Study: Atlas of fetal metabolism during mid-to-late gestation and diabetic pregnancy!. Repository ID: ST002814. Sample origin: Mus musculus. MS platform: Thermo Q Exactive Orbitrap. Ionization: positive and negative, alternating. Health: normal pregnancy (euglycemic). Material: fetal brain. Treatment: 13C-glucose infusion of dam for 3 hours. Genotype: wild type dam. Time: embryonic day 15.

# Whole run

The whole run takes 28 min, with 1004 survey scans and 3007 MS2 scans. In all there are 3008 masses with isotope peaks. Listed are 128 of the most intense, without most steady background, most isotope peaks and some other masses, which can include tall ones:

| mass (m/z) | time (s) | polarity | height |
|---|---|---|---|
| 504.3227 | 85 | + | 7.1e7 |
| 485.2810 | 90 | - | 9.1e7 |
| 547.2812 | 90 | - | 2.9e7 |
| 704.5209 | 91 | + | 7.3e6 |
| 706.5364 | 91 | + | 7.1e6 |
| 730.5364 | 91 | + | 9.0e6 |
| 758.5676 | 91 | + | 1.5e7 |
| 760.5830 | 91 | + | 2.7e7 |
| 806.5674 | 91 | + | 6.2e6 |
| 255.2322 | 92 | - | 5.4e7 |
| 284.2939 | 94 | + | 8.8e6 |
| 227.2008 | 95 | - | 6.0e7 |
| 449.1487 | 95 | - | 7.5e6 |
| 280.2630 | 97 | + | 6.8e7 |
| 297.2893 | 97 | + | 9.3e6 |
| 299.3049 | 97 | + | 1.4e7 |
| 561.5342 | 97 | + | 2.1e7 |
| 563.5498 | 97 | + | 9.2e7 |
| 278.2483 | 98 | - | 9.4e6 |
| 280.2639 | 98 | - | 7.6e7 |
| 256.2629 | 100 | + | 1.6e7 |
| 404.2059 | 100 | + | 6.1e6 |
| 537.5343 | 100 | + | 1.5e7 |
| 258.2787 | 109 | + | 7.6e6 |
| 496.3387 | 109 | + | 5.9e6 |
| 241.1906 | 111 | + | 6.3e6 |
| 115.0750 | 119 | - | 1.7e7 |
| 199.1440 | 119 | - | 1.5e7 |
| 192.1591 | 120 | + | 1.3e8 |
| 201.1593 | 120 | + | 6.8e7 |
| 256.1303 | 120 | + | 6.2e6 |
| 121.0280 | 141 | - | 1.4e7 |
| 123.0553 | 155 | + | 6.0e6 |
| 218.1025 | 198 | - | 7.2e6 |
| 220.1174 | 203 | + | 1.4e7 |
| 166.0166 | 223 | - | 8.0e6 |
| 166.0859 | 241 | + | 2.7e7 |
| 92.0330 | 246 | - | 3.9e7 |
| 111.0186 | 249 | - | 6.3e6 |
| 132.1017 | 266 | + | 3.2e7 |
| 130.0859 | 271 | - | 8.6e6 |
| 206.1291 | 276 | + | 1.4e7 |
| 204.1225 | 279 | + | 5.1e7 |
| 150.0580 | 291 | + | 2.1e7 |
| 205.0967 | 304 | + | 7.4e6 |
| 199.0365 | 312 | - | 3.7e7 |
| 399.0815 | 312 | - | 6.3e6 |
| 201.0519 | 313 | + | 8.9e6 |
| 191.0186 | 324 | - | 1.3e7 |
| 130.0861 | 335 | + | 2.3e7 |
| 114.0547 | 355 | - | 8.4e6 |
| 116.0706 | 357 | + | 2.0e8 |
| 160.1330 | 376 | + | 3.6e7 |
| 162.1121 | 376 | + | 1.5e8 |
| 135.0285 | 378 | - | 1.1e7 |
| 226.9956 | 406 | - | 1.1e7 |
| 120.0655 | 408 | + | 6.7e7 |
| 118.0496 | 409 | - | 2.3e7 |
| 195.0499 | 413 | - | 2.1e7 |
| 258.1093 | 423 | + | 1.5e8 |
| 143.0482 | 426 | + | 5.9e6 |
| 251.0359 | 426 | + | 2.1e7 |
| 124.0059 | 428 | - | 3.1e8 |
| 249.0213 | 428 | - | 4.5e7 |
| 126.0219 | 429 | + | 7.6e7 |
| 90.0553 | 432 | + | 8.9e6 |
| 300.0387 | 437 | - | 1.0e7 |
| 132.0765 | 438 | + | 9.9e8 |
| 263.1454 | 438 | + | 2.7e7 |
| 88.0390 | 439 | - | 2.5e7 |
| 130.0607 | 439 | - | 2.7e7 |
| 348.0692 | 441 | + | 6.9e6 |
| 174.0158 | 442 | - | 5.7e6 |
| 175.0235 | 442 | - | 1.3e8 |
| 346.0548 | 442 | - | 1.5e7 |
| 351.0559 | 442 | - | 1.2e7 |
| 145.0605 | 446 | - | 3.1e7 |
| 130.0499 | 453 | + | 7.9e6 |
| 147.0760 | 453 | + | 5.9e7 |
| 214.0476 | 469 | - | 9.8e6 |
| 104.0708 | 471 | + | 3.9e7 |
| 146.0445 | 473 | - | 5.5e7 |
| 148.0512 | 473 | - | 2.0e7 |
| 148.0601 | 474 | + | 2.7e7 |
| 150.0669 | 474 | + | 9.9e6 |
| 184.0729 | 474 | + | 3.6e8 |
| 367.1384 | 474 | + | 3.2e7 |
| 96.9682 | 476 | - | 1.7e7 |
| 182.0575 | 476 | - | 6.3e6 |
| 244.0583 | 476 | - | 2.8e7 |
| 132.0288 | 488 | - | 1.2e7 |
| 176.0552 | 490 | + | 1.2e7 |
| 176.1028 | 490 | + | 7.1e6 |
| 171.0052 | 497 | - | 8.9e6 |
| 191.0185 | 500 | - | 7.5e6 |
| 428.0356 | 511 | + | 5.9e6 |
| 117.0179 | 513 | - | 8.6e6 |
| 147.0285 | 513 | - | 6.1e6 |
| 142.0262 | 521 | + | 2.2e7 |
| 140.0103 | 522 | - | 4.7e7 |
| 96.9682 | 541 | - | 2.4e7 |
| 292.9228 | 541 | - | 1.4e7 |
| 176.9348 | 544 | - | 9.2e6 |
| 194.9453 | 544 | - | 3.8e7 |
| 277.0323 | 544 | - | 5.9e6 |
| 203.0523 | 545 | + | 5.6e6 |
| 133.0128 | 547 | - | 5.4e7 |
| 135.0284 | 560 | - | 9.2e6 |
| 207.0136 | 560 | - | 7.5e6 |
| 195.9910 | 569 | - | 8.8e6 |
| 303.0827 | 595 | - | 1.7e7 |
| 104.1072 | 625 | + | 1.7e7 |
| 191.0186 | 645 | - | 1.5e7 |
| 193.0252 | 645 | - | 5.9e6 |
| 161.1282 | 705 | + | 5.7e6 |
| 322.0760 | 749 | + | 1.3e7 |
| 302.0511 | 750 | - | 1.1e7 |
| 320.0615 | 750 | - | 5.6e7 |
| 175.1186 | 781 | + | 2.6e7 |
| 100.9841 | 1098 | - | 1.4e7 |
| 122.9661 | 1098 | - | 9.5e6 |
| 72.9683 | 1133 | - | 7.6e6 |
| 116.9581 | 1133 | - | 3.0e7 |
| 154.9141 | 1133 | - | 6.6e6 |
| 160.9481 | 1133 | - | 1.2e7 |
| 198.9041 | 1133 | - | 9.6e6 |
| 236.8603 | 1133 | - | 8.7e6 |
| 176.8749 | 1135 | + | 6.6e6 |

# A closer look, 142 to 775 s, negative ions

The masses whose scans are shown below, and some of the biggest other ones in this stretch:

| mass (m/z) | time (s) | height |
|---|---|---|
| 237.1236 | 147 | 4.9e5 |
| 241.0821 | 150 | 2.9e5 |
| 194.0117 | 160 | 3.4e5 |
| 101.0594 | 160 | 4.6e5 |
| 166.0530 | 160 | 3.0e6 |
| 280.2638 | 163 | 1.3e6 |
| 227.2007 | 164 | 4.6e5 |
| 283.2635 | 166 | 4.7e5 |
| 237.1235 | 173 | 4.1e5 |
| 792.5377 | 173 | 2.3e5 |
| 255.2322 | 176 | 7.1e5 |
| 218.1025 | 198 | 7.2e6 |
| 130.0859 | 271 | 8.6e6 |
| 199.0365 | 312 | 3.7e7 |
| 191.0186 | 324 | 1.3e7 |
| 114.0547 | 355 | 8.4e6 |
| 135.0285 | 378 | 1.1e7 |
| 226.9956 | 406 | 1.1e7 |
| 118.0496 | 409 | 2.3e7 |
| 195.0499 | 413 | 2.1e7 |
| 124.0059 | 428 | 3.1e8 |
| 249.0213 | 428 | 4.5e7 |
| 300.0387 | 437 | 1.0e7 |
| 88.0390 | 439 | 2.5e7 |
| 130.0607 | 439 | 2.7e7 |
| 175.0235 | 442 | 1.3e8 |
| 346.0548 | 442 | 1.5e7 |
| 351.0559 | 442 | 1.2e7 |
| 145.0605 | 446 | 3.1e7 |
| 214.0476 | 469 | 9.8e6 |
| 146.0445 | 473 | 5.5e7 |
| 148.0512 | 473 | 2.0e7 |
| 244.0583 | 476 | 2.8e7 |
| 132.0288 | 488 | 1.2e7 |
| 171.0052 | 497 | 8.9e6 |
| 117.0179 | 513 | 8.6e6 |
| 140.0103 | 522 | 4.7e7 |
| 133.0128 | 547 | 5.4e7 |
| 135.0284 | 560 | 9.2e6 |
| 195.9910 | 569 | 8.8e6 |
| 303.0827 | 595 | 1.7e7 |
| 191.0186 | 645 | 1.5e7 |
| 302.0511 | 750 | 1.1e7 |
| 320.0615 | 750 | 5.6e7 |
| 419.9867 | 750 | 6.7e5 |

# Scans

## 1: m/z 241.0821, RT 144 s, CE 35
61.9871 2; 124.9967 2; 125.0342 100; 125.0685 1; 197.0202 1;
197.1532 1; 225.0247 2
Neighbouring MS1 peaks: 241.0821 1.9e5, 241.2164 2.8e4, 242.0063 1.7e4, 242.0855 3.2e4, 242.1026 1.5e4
[M-H]- of C10H14N2O5, probably Thymidine, Cc1cn(C2CC(O)C(CO)O2)c(=O)[nH]c1=O.

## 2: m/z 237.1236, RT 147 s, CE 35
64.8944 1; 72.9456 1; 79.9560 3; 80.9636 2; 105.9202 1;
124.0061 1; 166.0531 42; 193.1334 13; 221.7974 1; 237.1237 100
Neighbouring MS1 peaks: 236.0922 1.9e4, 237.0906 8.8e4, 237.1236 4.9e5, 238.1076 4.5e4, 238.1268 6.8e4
Neutral losses: CO2 to 193.1334. Tentative composition C12H17N2O3-. A better scan would help confirm this.

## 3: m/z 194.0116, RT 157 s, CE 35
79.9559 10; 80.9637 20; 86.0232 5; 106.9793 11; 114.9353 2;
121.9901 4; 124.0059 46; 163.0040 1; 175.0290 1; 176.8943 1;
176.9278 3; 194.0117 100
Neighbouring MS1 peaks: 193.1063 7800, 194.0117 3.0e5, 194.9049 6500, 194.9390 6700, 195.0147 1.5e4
C5H8NO5S-; most likely C5H9NO5S as [M-H]-. No structure assigned.

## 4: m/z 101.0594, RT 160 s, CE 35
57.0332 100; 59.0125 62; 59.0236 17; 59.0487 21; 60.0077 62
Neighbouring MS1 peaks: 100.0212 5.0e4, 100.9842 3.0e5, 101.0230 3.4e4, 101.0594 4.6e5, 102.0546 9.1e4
Neutral losses: C2H2O to 59.0487, C3H6 to 59.0125. Formula: undetermined. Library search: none.

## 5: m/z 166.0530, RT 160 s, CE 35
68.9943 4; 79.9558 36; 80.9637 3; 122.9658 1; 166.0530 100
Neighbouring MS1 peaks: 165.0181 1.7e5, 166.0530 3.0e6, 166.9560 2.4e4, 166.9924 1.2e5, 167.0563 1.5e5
Likely inorganic or metal-containing ion. A better scan would help confirm this.

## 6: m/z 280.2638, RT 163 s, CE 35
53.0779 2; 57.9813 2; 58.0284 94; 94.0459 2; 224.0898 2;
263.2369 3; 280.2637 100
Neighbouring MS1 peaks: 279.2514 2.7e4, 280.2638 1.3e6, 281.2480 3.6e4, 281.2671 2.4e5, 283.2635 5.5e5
Tentative composition C18H34NO-.

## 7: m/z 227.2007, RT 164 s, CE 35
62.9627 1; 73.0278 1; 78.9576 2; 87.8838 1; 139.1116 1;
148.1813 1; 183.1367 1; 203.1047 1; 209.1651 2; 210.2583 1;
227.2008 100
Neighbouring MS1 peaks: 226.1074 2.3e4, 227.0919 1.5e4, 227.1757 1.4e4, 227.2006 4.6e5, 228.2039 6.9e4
Tentative composition C14H27O2-. A better scan would help confirm this.

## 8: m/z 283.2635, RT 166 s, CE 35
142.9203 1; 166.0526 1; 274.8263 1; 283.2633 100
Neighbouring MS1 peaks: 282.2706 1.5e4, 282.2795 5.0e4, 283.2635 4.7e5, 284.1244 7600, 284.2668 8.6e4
Ion formula C18H35O2-; adduct and structure open.

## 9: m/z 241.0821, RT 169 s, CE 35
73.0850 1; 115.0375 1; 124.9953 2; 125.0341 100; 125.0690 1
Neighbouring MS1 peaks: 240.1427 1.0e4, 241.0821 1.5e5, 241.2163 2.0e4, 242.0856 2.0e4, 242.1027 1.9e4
[M-H]- of C10H14N2O5, probably Thymidine, Cc1cn(C2CC(O)C(CO)O2)c(=O)[nH]c1=O.

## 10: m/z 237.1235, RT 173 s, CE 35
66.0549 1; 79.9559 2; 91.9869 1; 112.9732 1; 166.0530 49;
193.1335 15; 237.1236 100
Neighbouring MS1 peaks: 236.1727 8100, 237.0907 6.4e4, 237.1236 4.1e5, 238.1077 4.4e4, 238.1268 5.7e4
Neutral losses: CO2 to 193.1335. Tentative composition C12H17N2O3-. A better scan would help confirm this.

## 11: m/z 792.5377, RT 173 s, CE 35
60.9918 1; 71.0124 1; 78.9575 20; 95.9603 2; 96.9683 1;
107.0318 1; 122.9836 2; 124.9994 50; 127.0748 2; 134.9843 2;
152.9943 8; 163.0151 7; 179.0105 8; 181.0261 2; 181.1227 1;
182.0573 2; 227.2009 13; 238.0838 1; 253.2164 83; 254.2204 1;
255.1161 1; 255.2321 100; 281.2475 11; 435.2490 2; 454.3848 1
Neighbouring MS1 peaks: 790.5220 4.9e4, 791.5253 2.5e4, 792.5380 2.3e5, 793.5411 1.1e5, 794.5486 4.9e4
Peaks explained: 281.2475 C18H33O2-, 255.2321 C16H31O2-, 253.2164 C16H29O2-, 227.2009 C14H27O2-. Tentatively CCCCCCCCCCCCCCCC(=O)OCC(COP(=O)(O)OCCNC(=O)OCCOC)OC(=O)CCCCCCCCCCCCCCC or a related isomer (C41H80NO11P, [M-H]-).

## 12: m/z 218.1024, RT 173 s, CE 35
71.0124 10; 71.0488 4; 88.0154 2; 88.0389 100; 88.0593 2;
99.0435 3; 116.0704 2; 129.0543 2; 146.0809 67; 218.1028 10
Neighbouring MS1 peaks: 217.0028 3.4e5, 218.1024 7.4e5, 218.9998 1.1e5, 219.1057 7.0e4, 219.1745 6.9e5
pantothenic acid, CC(C)(CO)C(O)C(=O)NCCC(=O)O; C9H17NO5, [M-H]-. No standard was run.

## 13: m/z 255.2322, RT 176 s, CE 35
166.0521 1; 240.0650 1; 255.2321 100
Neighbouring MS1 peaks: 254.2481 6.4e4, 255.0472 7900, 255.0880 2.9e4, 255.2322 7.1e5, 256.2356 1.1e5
Tentative composition C16H31O2-. A better scan would help confirm this.

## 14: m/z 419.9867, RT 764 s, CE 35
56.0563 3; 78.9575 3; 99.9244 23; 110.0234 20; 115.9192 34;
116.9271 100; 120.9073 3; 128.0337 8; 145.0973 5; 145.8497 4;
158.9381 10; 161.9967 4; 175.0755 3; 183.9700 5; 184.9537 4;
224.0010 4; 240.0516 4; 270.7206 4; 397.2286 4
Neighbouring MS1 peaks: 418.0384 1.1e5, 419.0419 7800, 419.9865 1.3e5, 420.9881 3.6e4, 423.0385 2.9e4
Likely inorganic or metal-containing ion.

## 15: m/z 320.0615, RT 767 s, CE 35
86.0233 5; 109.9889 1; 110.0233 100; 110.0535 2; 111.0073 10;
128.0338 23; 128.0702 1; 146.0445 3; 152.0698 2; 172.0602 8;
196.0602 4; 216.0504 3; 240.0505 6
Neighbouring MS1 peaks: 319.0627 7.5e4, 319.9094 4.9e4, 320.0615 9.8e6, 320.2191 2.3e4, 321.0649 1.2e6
Tentative composition C11H14NO10-. This ion alone may not settle the call.

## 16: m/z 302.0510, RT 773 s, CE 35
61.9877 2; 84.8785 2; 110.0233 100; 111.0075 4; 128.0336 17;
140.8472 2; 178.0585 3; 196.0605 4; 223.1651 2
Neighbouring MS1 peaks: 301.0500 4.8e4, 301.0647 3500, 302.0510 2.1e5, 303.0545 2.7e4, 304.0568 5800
Ion formula C11H12NO9-; adduct and structure open. This ion alone may not settle the call.

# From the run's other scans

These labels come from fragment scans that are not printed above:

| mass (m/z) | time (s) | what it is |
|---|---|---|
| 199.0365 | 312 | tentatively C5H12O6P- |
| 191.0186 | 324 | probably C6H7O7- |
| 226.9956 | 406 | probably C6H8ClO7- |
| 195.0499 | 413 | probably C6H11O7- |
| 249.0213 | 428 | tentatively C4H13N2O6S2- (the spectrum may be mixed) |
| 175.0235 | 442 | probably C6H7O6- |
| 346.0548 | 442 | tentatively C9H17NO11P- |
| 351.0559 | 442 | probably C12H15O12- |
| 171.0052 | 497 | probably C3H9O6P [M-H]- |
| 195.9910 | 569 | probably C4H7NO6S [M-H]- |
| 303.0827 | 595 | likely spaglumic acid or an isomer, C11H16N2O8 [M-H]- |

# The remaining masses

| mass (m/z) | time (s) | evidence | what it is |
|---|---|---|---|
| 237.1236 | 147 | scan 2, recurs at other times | tentatively C12H17N2O3- (perhaps background, or a peak's tail) |
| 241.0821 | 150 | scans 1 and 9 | likely Thymidine, C10H14N2O5 [M-H]- |
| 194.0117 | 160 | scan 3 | probably C5H9NO5S [M-H]- |
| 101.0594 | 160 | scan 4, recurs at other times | not assigned (perhaps background, or a peak's tail) |
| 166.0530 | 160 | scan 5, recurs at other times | probably an inorganic or metal-containing ion (perhaps background, or a peak's tail) |
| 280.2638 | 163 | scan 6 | tentatively C18H34NO- |
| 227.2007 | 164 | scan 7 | tentatively C14H27O2- |
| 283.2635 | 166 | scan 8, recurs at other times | probably C18H35O2- (perhaps background, or a peak's tail) |
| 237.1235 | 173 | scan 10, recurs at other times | tentatively C12H17N2O3- (perhaps background, or a peak's tail) |
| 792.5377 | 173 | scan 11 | tentatively CCCCCCCCCCCCCCCC(=O)OCC(COP(=O)(O)OCCNC(=O)OCCOC)OC(=O)CCCCCCCCCCCCCCC or an isomer, C41H80NO11P [M-H]- |
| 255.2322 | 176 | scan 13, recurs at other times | tentatively C16H31O2- (perhaps background, or a peak's tail) |
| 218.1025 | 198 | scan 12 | likely pantothenic acid, C9H17NO5 [M-H]- |
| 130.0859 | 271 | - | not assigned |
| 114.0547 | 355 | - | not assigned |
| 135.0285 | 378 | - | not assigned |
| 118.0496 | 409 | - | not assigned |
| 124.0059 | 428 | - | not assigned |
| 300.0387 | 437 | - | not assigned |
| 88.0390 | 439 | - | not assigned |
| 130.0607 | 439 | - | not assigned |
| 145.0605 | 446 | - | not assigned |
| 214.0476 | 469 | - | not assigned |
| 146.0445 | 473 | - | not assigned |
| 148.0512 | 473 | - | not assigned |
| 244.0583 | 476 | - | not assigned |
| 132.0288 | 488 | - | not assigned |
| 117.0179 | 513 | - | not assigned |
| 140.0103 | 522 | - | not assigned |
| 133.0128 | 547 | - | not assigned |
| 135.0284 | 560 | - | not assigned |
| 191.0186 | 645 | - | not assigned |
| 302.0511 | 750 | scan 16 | probably C11H12NO9- |
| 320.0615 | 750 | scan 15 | tentatively C11H14NO10- |
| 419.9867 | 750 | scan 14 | probably an inorganic or metal-containing ion |